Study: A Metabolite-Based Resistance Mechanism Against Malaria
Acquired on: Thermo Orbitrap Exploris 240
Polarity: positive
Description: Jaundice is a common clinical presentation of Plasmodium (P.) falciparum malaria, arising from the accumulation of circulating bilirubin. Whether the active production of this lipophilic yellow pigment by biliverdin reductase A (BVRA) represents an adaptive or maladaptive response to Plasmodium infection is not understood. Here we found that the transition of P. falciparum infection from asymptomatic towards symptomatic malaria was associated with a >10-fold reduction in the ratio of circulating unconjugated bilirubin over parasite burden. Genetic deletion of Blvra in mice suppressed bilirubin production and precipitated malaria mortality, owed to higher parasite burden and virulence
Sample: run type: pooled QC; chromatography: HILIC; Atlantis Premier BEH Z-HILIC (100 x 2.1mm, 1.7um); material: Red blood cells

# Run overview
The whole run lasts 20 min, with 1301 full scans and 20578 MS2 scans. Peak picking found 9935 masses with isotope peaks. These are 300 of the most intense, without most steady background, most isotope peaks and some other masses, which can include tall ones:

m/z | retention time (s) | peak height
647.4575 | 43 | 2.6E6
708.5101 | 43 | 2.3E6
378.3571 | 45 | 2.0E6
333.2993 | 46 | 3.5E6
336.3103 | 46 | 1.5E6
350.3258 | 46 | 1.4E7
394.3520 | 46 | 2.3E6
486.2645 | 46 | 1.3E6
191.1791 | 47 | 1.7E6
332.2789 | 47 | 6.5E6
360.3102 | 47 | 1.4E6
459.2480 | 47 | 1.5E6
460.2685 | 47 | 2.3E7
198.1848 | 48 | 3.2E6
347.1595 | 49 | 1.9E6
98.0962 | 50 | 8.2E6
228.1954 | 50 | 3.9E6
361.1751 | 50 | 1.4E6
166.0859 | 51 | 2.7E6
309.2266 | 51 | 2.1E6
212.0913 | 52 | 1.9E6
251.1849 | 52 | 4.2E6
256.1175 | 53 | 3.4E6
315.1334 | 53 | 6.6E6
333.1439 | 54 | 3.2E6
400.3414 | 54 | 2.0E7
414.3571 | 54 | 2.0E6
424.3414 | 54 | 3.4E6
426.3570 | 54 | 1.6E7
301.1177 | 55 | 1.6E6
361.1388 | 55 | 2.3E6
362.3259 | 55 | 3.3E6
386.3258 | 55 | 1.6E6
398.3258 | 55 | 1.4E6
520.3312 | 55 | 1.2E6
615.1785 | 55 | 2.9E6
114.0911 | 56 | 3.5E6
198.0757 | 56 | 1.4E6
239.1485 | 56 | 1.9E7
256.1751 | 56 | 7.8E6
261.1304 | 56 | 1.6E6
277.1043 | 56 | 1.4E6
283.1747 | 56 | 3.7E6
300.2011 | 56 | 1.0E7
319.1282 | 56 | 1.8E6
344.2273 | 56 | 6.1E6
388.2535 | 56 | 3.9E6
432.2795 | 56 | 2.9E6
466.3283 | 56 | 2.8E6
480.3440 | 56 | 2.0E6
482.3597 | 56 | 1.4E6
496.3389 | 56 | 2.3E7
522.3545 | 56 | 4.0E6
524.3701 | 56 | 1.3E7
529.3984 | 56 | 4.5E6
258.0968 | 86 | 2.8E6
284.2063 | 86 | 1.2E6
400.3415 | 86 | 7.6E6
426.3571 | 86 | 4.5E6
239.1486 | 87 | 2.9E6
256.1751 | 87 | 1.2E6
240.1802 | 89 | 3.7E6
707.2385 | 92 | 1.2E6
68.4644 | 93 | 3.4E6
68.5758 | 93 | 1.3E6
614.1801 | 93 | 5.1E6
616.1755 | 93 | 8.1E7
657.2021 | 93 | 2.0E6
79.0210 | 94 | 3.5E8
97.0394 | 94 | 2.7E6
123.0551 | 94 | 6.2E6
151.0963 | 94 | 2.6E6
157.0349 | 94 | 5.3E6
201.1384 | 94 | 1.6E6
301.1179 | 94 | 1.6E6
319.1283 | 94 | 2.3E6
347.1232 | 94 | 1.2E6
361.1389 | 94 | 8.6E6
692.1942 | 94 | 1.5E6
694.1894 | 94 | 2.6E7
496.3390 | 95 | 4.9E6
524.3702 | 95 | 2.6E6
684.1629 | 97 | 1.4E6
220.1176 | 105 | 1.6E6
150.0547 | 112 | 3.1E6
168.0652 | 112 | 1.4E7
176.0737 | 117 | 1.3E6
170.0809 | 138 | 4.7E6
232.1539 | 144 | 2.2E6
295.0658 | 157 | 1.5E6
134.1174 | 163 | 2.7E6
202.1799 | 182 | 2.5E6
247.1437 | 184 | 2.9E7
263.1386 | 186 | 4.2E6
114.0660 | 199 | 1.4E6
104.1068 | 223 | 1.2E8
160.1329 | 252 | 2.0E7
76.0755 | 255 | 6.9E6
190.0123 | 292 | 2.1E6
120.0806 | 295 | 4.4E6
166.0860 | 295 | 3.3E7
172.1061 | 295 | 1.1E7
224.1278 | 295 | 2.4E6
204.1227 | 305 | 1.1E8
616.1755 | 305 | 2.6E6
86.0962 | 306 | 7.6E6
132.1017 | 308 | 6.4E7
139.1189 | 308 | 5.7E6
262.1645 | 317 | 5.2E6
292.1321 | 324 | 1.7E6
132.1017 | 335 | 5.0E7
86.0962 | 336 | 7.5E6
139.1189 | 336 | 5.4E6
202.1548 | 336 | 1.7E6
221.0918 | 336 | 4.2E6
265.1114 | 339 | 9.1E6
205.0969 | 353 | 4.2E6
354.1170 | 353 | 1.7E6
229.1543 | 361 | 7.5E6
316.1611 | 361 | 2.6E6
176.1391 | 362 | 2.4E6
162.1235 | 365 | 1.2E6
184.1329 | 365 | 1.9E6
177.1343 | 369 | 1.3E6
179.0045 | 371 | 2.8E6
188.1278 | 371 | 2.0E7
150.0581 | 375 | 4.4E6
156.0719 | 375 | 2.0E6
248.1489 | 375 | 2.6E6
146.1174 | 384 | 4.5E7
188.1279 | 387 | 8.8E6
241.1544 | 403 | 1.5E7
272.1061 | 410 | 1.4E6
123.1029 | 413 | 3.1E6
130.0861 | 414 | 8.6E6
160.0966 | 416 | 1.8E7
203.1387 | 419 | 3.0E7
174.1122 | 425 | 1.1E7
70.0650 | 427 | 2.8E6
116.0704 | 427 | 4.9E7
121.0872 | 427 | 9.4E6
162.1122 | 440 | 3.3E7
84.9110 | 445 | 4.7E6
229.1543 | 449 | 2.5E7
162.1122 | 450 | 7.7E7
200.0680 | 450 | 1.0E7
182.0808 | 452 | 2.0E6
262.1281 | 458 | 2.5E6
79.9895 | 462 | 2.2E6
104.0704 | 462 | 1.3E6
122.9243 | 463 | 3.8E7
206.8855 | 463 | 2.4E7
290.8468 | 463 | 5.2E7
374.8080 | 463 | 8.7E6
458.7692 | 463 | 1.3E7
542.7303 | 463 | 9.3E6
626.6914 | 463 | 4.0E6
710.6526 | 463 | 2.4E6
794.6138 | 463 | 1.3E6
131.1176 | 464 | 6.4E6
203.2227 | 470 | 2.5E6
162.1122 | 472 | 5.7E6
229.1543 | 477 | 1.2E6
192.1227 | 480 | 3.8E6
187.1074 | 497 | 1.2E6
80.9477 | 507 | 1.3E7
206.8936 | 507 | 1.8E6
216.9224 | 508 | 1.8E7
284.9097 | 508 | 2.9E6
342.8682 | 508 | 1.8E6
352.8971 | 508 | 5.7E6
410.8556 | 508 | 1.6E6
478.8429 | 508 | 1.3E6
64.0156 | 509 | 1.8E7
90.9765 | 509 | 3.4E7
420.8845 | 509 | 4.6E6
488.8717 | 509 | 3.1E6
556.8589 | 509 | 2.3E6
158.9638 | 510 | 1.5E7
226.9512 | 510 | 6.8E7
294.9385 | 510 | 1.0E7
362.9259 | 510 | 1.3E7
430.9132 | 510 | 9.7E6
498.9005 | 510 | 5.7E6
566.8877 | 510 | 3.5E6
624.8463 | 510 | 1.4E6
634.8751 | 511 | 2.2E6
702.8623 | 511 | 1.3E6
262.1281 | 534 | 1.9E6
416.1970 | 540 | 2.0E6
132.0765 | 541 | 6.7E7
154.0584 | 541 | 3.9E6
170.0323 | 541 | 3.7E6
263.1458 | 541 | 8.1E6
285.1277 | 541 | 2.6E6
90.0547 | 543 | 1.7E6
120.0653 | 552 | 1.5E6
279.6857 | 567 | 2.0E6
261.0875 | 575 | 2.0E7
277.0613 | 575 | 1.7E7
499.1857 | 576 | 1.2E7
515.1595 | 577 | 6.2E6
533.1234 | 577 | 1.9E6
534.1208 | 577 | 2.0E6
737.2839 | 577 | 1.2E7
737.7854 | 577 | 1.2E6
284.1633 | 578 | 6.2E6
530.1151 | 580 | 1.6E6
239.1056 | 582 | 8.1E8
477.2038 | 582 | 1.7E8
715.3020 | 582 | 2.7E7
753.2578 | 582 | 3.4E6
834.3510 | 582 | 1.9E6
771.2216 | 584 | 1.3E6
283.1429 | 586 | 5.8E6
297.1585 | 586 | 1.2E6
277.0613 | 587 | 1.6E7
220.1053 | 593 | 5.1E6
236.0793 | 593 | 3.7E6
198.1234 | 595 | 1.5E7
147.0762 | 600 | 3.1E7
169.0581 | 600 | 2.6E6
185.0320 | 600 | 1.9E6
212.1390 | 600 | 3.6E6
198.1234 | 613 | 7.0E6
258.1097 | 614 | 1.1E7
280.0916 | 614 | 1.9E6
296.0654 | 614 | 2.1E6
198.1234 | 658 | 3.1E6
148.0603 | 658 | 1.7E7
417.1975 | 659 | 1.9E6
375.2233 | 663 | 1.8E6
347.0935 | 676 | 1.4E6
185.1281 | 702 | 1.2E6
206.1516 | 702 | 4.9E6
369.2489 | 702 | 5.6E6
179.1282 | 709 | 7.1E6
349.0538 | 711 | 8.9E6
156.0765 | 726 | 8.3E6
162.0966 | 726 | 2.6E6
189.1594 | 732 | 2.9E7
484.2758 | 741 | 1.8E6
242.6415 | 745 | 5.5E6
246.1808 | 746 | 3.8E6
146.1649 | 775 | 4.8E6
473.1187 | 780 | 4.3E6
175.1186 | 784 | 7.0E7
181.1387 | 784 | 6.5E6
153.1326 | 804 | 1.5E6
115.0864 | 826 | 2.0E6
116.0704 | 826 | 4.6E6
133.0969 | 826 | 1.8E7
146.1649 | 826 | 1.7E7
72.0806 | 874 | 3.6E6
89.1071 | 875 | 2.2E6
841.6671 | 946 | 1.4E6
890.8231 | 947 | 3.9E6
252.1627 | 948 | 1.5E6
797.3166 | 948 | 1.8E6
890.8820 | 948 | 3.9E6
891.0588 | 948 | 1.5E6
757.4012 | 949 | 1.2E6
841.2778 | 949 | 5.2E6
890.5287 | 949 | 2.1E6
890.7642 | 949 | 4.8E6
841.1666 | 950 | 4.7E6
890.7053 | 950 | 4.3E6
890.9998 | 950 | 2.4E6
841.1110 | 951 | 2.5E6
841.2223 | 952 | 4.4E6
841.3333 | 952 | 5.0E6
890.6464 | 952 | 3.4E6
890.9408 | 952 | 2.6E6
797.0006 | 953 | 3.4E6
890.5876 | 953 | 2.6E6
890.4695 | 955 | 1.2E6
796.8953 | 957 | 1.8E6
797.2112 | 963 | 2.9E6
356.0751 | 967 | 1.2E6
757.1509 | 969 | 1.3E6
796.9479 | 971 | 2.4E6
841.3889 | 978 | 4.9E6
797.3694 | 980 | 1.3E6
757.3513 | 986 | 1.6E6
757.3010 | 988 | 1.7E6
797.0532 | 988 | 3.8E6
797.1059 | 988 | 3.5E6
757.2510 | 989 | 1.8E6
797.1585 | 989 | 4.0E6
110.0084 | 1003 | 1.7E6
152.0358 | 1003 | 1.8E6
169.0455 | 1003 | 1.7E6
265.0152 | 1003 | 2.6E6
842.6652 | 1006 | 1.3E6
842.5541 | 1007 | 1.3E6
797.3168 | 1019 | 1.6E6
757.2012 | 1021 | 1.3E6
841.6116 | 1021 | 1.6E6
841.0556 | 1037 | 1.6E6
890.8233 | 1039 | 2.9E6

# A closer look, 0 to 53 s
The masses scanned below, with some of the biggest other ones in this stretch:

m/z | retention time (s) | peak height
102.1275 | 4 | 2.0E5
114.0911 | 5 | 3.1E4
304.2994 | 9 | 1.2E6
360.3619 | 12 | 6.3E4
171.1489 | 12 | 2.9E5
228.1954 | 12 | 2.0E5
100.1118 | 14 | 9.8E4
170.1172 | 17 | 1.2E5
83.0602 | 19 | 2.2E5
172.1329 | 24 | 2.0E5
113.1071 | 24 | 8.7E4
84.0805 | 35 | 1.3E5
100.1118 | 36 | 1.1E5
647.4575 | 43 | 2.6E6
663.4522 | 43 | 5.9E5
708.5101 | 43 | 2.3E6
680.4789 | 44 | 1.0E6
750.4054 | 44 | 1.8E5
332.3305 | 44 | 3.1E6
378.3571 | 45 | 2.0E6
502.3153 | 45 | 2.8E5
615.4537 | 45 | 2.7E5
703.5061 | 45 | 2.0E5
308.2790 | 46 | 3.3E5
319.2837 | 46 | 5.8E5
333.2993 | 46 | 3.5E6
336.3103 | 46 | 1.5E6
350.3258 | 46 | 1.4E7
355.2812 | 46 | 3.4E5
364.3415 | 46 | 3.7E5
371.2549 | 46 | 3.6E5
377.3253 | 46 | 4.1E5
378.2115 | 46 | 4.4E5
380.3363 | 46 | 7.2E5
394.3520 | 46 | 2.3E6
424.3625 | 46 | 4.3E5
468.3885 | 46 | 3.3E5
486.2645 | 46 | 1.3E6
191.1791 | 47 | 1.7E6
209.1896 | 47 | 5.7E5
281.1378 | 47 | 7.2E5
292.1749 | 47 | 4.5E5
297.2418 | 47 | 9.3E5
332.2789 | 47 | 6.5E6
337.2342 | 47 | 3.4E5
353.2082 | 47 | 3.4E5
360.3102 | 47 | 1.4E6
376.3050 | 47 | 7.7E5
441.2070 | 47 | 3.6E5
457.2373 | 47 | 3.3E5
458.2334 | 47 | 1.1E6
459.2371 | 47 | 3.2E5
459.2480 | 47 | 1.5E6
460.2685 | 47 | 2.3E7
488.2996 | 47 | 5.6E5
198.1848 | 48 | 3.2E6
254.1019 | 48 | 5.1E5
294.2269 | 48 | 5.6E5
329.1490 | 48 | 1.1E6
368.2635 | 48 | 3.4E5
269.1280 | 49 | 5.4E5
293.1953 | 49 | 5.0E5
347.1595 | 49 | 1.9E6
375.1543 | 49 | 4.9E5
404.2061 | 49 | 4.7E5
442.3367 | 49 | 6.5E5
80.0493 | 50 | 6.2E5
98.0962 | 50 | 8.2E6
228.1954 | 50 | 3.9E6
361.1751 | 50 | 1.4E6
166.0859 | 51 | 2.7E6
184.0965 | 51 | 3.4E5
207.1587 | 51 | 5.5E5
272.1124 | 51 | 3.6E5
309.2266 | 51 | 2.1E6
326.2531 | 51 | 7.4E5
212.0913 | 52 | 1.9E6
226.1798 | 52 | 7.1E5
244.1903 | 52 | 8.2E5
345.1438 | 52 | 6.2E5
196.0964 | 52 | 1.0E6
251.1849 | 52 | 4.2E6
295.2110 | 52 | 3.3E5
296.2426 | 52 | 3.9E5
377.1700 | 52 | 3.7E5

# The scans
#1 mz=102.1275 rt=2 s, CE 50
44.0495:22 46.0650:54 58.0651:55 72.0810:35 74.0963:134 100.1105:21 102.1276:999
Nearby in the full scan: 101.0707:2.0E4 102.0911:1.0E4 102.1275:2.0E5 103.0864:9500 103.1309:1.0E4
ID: Composition C6H16N+; not identified further. (p = 1.00). Likely class: Organonitrogen compounds.
Peaks:
- 44.0495 C2H6N+ (loss of C4H10)
- 46.0650 C2H8N+ (loss of C4H8)
- 58.0651 C3H8N+ (loss of C3H8)
- 72.0810 C4H10N+ (loss of C2H6)
- 74.0963 C4H12N+ (loss of C2H4)
- 102.1276 C6H16N+ precursor

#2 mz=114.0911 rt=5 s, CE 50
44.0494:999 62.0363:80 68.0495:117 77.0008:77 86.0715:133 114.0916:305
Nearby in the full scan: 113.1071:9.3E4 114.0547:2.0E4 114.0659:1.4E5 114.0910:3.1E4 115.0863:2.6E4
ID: Composition C6H12NO+; not identified further. (p = 0.99).
Peaks:
- 44.0494 C2H6N+ (loss of C4H6O)
- 68.0495 C4H6N+ (loss of C2H6O)
- 114.0916 C6H12NO+ precursor

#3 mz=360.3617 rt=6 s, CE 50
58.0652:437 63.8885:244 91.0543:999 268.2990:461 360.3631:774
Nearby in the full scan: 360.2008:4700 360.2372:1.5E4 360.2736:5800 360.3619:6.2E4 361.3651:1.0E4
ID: [M]+ of C25H46N: Cetalkonium, CCCCCCCCCCCCCCCC[N+](C)(C)Cc1ccccc1, or an isomer much like it. (p = 0.97). Likely class: Benzene and substituted derivatives.
Candidates for C25H46N [M]+, with the chance of each:
- Cetalkonium, CCCCCCCCCCCCCCCC[N+](C)(C)Cc1ccccc1 48%
- other 52%
Peaks:
- 58.0652 C3H8N+
- 91.0543 C7H7+
- 268.2990 C18H38N+ (loss of C7H8)
- 360.3631 C25H46N+ precursor

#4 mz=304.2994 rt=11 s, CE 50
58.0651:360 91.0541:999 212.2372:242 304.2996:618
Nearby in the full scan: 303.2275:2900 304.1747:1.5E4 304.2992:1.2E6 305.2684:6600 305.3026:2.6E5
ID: Composition C21H38N+; not identified further. (p = 1.00). Likely class: Benzene and substituted derivatives.
Peaks:
- 58.0651 C3H8N+
- 91.0541 C7H7+
- 212.2372 C14H30N+ (loss of C7H8)
- 304.2996 C21H38N+ precursor

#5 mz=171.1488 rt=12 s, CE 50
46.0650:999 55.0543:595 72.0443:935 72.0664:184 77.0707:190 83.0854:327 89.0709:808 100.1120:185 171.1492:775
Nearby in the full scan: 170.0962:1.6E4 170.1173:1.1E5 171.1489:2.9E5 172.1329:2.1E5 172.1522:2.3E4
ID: C9H18N2O, seen as [M+H]+; assigned to 3-Cyclohexyl-1,1-dimethylurea, CN(C)C(=O)NC1CCCCC1. (p = 0.91). Likely class: Organic carbonic acids and derivatives.
Candidates for C9H18N2O [M+H]+, with the chance of each:
- 3-Cyclohexyl-1,1-dimethylurea, CN(C)C(=O)NC1CCCCC1 91%
- other 9%
Peaks:
- 46.0650 C2H8N+
- 55.0543 C4H7+
- 72.0443 C3H6NO+ (loss of C6H13N)
- 77.0707 C2H9N2O+ (loss of C7H10)
- 83.0854 C6H11+ from *C1CCCCC1
- 89.0709 C3H9N2O+ (loss of C6H10)
- 100.1120 C6H14N+ from *NC1CCCCC1
- 171.1492 C9H19N2O+ precursor

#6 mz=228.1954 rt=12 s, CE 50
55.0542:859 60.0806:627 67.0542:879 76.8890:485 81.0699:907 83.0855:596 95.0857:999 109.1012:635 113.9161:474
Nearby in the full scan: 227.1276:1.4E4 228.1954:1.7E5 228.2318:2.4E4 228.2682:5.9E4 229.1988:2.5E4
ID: Composition C13H26NO2+; not identified further. (p = 1.00).
Peaks:
- 55.0542 C4H7+
- 60.0806 C3H10N+
- 67.0542 C5H7+
- 81.0699 C6H9+
- 83.0855 C6H11+
- 95.0857 C7H11+
- 109.1012 C8H13+

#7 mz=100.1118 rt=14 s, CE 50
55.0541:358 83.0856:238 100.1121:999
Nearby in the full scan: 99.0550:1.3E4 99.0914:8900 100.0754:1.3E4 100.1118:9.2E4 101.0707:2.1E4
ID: Composition C6H14N+; not identified further. (p = 1.00).
Peaks:
- 55.0541 C4H7+ (loss of C2H7N)
- 83.0856 C6H11+ (loss of NH3)
- 100.1121 C6H14N+ precursor

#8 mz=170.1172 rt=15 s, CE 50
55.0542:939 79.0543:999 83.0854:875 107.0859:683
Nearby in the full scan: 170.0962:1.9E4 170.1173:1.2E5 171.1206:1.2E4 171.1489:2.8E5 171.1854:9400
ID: Composition C9H16NO2+; not identified further. (p = 1.00).
Peaks:
- 55.0542 C4H7+
- 79.0543 C6H7+ (loss of C3H9NO2)
- 83.0854 C6H11+ (loss of C3H5NO2)
- 107.0859 C8H11+ (loss of CH5NO2)

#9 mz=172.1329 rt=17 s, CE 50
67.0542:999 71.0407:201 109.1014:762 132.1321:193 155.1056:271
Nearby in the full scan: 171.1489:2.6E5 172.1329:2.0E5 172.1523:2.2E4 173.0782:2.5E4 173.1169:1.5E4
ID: Composition C9H18NO2+; not identified further. (p = 1.00).
Peaks:
- 67.0542 C5H7+
- 109.1014 C8H13+ (loss of CH5NO2)
- 155.1056 C9H15O2+ (loss of NH3)

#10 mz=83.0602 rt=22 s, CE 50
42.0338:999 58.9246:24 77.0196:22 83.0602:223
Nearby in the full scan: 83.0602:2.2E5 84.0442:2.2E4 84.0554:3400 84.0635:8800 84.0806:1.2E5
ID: Composition C4H7N2+; not identified further. (p = 0.99).
Peaks:
- 42.0338 C2H4N+ (loss of C2H3N)
- 83.0602 C4H7N2+ precursor

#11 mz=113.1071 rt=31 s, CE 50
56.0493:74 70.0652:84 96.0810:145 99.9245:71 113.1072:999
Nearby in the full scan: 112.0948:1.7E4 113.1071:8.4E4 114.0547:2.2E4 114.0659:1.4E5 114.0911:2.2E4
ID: Likely formula C6H12N2 ([M+H]+, ion C6H13N2+). (p = 0.91).
Peaks:
- 56.0493 C3H6N+ (loss of C3H7N)
- 70.0652 C4H8N+ (loss of C2H5N)
- 96.0810 C6H10N+ (loss of NH3)
- 113.1072 C6H13N2+ precursor

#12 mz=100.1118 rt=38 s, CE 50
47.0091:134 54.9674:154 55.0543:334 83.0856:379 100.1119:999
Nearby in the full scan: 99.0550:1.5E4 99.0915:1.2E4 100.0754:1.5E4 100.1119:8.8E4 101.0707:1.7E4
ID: Composition C6H14N+; not identified further. (p = 1.00).
Peaks:
- 55.0543 C4H7+ (loss of C2H7N)
- 83.0856 C6H11+ (loss of NH3)
- 100.1119 C6H14N+ precursor

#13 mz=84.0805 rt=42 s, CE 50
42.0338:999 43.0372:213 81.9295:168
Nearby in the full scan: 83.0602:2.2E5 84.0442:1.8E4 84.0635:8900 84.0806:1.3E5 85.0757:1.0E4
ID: Composition C5H10N+; not identified further. May be an in-source fragment. (p = 1.00).
Peaks:
- 42.0338 C2H4N+ (loss of C3H6)

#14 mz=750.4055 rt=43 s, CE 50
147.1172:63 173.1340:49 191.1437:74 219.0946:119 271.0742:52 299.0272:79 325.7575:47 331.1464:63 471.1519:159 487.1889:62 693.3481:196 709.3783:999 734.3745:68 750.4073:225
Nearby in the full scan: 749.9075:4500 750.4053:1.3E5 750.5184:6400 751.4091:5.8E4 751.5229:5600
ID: Formula: undetermined. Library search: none.

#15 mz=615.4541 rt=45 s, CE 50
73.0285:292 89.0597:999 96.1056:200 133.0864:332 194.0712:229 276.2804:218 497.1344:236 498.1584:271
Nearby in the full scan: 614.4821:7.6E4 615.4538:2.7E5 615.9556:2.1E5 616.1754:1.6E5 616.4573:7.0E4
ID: Fragments with one fitting formula: 89.0597 C4H9O2+, 73.0285 C3H5O2+. Possible markers: 89.0597 (polyethylene glycol unit). Formula: undetermined. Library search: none.

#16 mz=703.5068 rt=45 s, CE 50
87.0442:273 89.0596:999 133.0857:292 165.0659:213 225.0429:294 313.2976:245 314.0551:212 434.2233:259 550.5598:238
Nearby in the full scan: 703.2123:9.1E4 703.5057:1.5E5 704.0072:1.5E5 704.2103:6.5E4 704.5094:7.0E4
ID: Fragments with one fitting formula: 133.0857 C6H13O3+, 89.0596 C4H9O2+, 87.0442 C4H7O2+. Possible markers: 133.0857 (polyethylene glycol unit), 89.0596 (polyethylene glycol unit). Formula: undetermined. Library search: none.

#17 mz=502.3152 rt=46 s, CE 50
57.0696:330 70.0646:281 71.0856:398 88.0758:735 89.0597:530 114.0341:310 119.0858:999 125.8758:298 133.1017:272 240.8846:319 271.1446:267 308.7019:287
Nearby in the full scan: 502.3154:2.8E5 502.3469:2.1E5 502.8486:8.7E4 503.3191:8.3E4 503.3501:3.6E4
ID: Composition C29H44NO6+; not identified further. This scan alone may not settle the call. (p = 0.98).
Peaks:
- 57.0696 C4H9+
- 71.0856 C5H11+
- 119.0858 C9H11+
- 133.1017 C10H13+

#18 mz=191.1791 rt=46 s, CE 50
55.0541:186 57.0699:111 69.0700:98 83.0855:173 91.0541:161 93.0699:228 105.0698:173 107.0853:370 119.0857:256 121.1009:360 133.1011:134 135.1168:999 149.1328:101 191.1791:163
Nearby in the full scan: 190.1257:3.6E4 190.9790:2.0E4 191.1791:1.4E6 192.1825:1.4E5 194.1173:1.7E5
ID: Composition C14H23+; not identified further. (p = 1.00).
Peaks:
- 55.0541 C4H7+
- 57.0699 C4H9+
- 69.0700 C5H9+
- 83.0855 C6H11+
- 91.0541 C7H7+
- 93.0699 C7H9+ (loss of C7H14)
- 105.0698 C8H9+ (loss of C6H14)
- 107.0853 C8H11+ (loss of C6H12)
- 119.0857 C9H11+ (loss of C5H12)
- 121.1009 C9H13+ (loss of C5H10)
- 133.1011 C10H13+ (loss of C4H10)
- 135.1168 C10H15+ (loss of C4H8)
- 149.1328 C11H17+ (loss of C3H6)
- 191.1791 C14H23+ precursor

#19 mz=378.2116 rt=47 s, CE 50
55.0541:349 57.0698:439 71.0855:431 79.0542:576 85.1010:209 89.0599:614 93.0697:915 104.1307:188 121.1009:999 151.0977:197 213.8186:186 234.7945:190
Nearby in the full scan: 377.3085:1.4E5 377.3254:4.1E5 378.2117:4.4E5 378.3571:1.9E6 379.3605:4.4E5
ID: Likely formula C17H28O8 ([M+NH4]+, ion C17H32NO8+). (p = 0.94).
Peaks:
- 55.0541 C4H7+
- 57.0698 C4H9+
- 71.0855 C5H11+
- 79.0542 C6H7+
- 85.1010 C6H13+
- 89.0599 C4H9O2+
- 93.0697 C7H9+
- 121.1009 C9H13+

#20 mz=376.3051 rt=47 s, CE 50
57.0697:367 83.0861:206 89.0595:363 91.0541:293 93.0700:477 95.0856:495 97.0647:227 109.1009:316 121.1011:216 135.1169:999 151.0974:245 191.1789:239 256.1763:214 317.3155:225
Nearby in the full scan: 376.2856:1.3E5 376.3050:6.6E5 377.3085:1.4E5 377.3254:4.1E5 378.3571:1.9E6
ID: Likely formula C20H38O5 ([M+NH4]+, ion C20H42NO5+). (p = 0.80).
Peaks:
- 57.0697 C4H9+
- 83.0861 C6H11+
- 91.0541 C7H7+
- 93.0700 C7H9+
- 95.0856 C7H11+
- 97.0647 C6H9O+
- 109.1009 C8H13+
- 121.1011 C9H13+
- 135.1169 C10H15+
- 191.1789 C14H23+

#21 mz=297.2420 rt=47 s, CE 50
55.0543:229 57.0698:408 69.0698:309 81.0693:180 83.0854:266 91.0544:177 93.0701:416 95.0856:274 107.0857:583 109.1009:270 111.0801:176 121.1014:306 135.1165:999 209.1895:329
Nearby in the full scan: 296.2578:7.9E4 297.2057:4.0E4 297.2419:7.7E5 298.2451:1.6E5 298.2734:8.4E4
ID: Composition C18H33O3+; not identified further. (p = 1.00).
Peaks:
- 55.0543 C4H7+
- 57.0698 C4H9+
- 69.0698 C5H9+
- 81.0693 C6H9+
- 83.0854 C6H11+
- 91.0544 C7H7+
- 93.0701 C7H9+
- 95.0856 C7H11+
- 107.0857 C8H11+
- 109.1009 C8H13+
- 111.0801 C7H11O+
- 121.1014 C9H13+
- 135.1165 C10H15+
- 209.1895 C14H25O+ (loss of C4H8O2)

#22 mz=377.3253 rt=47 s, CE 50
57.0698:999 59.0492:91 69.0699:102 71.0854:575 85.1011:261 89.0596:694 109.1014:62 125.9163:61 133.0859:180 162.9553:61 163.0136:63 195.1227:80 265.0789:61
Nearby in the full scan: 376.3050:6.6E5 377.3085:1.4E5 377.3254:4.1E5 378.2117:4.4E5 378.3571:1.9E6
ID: Tentatively 2-[2-[2-(2-tridecoxyethoxy)ethoxy]ethoxy]ethanol, CCCCCCCCCCCCCOCCOCCOCCOCCO or a related isomer (C21H44O5, [M+H]+). (p = 0.56). Likely class: Organooxygen compounds.
Peaks:
- 57.0698 C4H9+
- 59.0492 C3H7O+
- 69.0699 C5H9+
- 71.0854 C5H11+
- 85.1011 C6H13+
- 109.1014 C8H13+
- 195.1227 C8H19O5+

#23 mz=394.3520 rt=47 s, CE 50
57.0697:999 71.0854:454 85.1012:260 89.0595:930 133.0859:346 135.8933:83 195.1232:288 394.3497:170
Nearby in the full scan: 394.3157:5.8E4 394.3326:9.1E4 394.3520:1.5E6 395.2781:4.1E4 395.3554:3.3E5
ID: Appears at about the same time as scan 22, and together they fit one molecule, C21H44O5, as [M+H]+ there and [M+NH4]+ here. The ion is then C21H48NO5+.
Candidates for C21H44O5 [M+NH4]+, with the chance of each:
- 2-[2-[2-(2-tridecoxyethoxy)ethoxy]ethoxy]ethanol, CCCCCCCCCCCCCOCCOCCOCCOCCO 48%
- other 52%
Peaks:
- 57.0697 C4H9+
- 71.0854 C5H11+
- 85.1012 C6H13+
- 195.1232 C8H19O5+
- 394.3497 C21H48NO5+ precursor

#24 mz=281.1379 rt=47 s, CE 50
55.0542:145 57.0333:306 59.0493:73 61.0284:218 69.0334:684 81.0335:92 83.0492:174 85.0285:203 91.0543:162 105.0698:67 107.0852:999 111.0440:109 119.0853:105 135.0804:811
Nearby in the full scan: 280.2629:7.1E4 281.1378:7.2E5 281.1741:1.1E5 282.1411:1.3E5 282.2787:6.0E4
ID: Composition C15H21O5+; not identified further. (p = 1.00).
Candidates for C15H22O6 [M+H-H2O]+, with the chance of each:
- Cc1ccc(C2OC(CO)C(O)C(C(O)CO)O2)cc1C 27%
- Cc1ccc(C2OCC(O)C(C(O)C(O)CO)O2)cc1C 9%
- Cc1ccc(C2OCC(O)C(C(O)C(O)CO)O2)c(C)c1 7%
- other 57%
Peaks:
- 55.0542 C4H7+
- 57.0333 C3H5O+
- 59.0493 C3H7O+
- 61.0284 C2H5O2+
- 69.0334 C4H5O+
- 81.0335 C5H5O+
- 83.0492 C5H7O+
- 85.0285 C4H5O2+
- 91.0543 C7H7+
- 105.0698 C8H9+
- 107.0852 C8H11+
- 111.0440 C6H7O2+
- 119.0853 C9H11+
- 135.0804 C9H11O+

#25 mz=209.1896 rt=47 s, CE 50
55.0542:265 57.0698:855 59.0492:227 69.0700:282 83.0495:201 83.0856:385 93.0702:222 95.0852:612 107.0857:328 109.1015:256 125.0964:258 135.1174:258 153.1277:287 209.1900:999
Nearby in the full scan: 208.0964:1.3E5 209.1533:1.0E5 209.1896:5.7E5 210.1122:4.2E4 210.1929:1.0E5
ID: Comes out with scan 21, which has this ion among its fragments, so it may be a piece broken off in the ion source. From this scan alone: Composition C14H25O+; not identified further. (p = 1.00).
Peaks:
- 55.0542 C4H7+
- 57.0698 C4H9+
- 59.0492 C3H7O+
- 69.0700 C5H9+
- 83.0495 C5H7O+
- 83.0856 C6H11+
- 93.0702 C7H9+
- 95.0852 C7H11+
- 107.0857 C8H11+
- 109.1015 C8H13+
- 125.0964 C8H13O+ (loss of C6H12)
- 135.1174 C10H15+ (loss of C4H10O)
- 153.1277 C10H17O+ (loss of C4H8)
- 209.1900 C14H25O+ precursor

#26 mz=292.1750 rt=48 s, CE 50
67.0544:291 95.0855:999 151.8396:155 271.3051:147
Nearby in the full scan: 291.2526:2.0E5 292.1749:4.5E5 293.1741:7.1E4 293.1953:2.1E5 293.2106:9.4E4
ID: Composition C13H26NO6+; not identified further. (p = 0.93).
Peaks:
- 67.0544 C5H7+
- 95.0855 C7H11+

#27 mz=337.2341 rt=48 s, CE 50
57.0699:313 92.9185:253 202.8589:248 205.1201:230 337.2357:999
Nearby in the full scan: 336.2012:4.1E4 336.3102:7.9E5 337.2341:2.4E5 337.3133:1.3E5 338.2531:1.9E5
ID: [M+Na]+ of C18H34O4, probably Dibutyl sebacate, CCCCOC(=O)CCCCCCCCC(=O)OCCCC. (p = 0.75). Likely class: Fatty Acyls. This ion alone may not settle the call.
Peaks:
- 57.0699 C4H9+ from *CCCC
- 205.1201 C11H18NaO2+
- 337.2357 C18H34NaO4+ precursor

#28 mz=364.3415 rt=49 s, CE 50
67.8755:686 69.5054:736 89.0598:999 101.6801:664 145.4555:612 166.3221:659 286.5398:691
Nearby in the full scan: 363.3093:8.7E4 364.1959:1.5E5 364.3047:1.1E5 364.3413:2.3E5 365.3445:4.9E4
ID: Composition C20H46NO4+; not identified further. This ion alone may not settle the call. Much of the strong signal is not assigned to this ion. The spectrum may be mixed.

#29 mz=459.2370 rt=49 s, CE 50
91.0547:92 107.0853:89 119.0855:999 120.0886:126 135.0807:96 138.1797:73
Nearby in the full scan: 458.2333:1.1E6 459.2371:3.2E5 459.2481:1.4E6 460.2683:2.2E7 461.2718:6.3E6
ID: Ion formula probably C26H35O7+. (p = 0.89) The spectrum may be mixed.
Peaks:
- 91.0547 C7H7+
- 107.0853 C8H11+
- 119.0855 C9H11+
- 135.0807 C9H11O+

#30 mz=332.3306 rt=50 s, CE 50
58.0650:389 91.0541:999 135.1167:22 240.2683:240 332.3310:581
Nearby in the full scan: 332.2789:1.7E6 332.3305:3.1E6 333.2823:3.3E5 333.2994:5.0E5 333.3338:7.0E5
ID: Composition C23H42N+; not identified further. (p = 1.00). Likely class: Benzene and substituted derivatives.
Peaks:
- 58.0650 C3H8N+
- 91.0541 C7H7+
- 240.2683 C16H34N+ (loss of C7H8)
- 332.3310 C23H42N+ precursor

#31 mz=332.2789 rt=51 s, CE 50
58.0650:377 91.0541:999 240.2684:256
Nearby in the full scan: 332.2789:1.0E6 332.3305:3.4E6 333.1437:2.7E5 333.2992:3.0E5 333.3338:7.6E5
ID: Appears at about the same time as scan 27, and the two masses fit one molecule, C18H34O4, as [M+Na]+ there and [M+NH4]+ here. The ion is then C18H38NO4+.
Peaks:
- 91.0541 C7H7+
- 240.2684 C16H34N+ (loss of C2H4O4)

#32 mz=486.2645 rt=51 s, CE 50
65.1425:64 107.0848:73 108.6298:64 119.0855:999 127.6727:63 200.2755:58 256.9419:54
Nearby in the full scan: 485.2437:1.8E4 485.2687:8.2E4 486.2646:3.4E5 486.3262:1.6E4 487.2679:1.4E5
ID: Ion formula probably C32H32N5+. (p = 0.51).
Peaks:
- 107.0848 C8H11+
- 119.0855 C9H11+

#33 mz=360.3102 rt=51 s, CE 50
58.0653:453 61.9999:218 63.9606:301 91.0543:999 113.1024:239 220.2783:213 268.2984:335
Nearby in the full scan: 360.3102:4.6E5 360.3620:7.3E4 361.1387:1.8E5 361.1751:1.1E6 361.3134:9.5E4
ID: Ion formula probably C20H42NO4+. This scan alone may not settle the call. (p = 0.89).
Peaks:
- 58.0653 C3H8N+
- 91.0543 C7H7+

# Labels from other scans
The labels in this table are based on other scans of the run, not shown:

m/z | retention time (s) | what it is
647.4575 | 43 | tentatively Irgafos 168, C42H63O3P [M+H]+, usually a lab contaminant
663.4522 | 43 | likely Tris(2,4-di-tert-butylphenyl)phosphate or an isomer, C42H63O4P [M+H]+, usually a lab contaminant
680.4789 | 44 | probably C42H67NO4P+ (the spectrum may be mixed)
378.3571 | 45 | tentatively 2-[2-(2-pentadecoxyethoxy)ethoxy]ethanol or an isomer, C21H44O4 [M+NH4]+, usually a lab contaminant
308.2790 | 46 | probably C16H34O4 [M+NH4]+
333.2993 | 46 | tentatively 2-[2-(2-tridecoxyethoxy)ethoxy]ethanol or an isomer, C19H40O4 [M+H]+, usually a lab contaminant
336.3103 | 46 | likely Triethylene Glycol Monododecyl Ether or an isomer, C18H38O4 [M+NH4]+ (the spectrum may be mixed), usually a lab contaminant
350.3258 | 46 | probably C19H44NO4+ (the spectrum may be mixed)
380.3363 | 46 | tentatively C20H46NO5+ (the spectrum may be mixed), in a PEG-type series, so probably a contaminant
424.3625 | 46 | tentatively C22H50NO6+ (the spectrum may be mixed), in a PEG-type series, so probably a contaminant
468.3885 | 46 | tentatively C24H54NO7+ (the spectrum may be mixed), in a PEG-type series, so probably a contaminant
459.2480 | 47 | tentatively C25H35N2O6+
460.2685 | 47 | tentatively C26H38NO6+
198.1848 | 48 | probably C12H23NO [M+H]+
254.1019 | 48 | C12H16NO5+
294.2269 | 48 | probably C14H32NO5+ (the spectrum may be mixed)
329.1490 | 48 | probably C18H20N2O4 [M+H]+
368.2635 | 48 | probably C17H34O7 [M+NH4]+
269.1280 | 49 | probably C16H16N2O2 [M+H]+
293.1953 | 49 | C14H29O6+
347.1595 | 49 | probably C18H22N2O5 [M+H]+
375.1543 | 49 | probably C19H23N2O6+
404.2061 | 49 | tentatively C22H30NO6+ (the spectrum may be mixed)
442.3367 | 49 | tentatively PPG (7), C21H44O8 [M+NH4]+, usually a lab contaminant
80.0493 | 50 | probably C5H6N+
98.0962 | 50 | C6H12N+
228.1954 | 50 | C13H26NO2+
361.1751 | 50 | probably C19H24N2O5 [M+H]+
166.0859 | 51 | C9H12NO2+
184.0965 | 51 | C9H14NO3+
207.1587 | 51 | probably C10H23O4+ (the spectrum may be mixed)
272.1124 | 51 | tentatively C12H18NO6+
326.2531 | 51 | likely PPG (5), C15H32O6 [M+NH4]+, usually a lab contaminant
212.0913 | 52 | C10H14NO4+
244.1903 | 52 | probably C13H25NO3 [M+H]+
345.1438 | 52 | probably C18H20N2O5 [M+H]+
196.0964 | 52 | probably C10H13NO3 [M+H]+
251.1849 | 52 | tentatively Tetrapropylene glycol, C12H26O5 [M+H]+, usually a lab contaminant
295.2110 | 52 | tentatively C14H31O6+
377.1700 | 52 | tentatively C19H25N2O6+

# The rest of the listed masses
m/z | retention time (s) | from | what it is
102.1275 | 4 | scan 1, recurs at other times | C6H16N+ (perhaps background, or a peak's tail)
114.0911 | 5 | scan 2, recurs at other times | C6H12NO+ (perhaps background, or a peak's tail)
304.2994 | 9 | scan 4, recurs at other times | C21H38N+ (perhaps background, or a peak's tail)
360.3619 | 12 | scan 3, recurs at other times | Cetalkonium or an isomer, C25H46N [M]+, usually a lab contaminant (perhaps background, or a peak's tail)
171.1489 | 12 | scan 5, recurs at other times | 3-Cyclohexyl-1,1-dimethylurea, C9H18N2O [M+H]+ (perhaps background, or a peak's tail)
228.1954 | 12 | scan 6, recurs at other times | C13H26NO2+ (perhaps background, or a peak's tail)
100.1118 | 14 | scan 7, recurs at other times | C6H14N+ (perhaps background, or a peak's tail)
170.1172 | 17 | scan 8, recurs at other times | C9H16NO2+ (perhaps background, or a peak's tail)
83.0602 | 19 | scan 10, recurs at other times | C4H7N2+ (perhaps background, or a peak's tail)
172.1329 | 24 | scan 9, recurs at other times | C9H18NO2+ (perhaps background, or a peak's tail)
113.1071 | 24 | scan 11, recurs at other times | probably C6H12N2 [M+H]+ (perhaps background, or a peak's tail)
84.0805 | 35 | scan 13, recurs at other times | C5H10N+ (perhaps background, or a peak's tail)
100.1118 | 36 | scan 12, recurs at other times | C6H14N+ (perhaps background, or a peak's tail)
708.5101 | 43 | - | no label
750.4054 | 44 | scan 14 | no label
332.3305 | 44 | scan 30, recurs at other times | C23H42N+ (perhaps background, or a peak's tail)
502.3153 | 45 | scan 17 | probably C29H44NO6+
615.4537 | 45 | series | likely a PEG-type polymer or detergent, in a series 44.026 Da apart in neutral mass
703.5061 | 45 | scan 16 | no label
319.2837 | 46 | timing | probably [M+H]+ of the molecule that gives 336.3103 (likely Triethylene Glycol Monododecyl Ether or an isomer), usually a lab contaminant
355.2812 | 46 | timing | probably [M+Na]+ of the molecule that gives 333.2993 (tentatively 2-[2-(2-tridecoxyethoxy)ethoxy]ethanol or an isomer), usually a lab contaminant
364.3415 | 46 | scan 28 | probably C20H46NO4+ (the spectrum may be mixed)
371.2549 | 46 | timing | probably [M+K]+ of the molecule that gives 333.2993 (tentatively 2-[2-(2-tridecoxyethoxy)ethoxy]ethanol or an isomer), usually a lab contaminant
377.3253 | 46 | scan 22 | tentatively 2-[2-[2-(2-tridecoxyethoxy)ethoxy]ethoxy]ethanol or an isomer, C21H44O5 [M+H]+, usually a lab contaminant
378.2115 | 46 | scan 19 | probably C17H28O8 [M+NH4]+
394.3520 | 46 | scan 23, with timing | probably [M+NH4]+ of the molecule that gives 377.3253 (C21H44O5), usually a lab contaminant
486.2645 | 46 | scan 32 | tentatively C32H32N5+
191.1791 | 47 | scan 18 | C14H23+
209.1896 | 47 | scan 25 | C14H25O+
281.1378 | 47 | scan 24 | C15H21O5+
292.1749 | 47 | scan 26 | C13H26NO6+
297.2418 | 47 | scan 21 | C18H33O3+
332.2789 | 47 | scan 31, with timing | probably [M+NH4]+ of the molecule that gives 337.2342 (likely Dibutyl sebacate), usually a lab contaminant
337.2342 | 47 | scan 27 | likely Dibutyl sebacate, C18H34O4 [M+Na]+, usually a lab contaminant
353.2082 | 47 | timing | probably [M+K]+ of the molecule that gives 337.2342 (likely Dibutyl sebacate), usually a lab contaminant
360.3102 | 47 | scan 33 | tentatively C20H42NO4+
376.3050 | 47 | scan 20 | probably C20H38O5 [M+NH4]+
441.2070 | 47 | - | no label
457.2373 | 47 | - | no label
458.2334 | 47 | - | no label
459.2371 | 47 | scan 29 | tentatively C26H35O7+ (the spectrum may be mixed)
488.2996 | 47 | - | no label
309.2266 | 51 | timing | probably [M+H]+ of the molecule that gives 326.2531 (likely PPG (5)), usually a lab contaminant
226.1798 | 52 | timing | probably [M+H-H2O]+ of the molecule that gives 244.1903 (C13H25NO3)
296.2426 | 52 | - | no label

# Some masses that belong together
- At 46 s, 2 masses probably come from one molecule, likely Triethylene Glycol Monododecyl Ether or an isomer (C18H38O4), usually a lab contaminant: 336.3103 [M+NH4]+ and 319.2837 [M+H]+.
- At 46 s, 2 masses probably come from one molecule, tentatively 2-[2-[2-(2-tridecoxyethoxy)ethoxy]ethoxy]ethanol or an isomer (C21H44O5), usually a lab contaminant: 377.3253 [M+H]+ and 394.3520 [M+NH4]+.
- At 46 s, 3 masses probably come from one molecule, tentatively 2-[2-(2-tridecoxyethoxy)ethoxy]ethanol or an isomer (C19H40O4), usually a lab contaminant: 333.2993 [M+H]+, 355.2812 [M+Na]+ and 371.2549 [M+K]+.
- At 47 s, 3 masses probably come from one molecule, likely Dibutyl sebacate (C18H34O4), usually a lab contaminant: 337.2342 [M+Na]+, 332.2789 [M+NH4]+ and 353.2082 [M+K]+.
- At 51 s, 2 masses probably come from one molecule, likely PPG (5) (C15H32O6), usually a lab contaminant: 326.2531 [M+NH4]+ and 309.2266 [M+H]+.
- At 52 s, 2 masses probably come from one molecule, C13H25NO3: 244.1903 [M+H]+ and 226.1798 [M+H-H2O]+.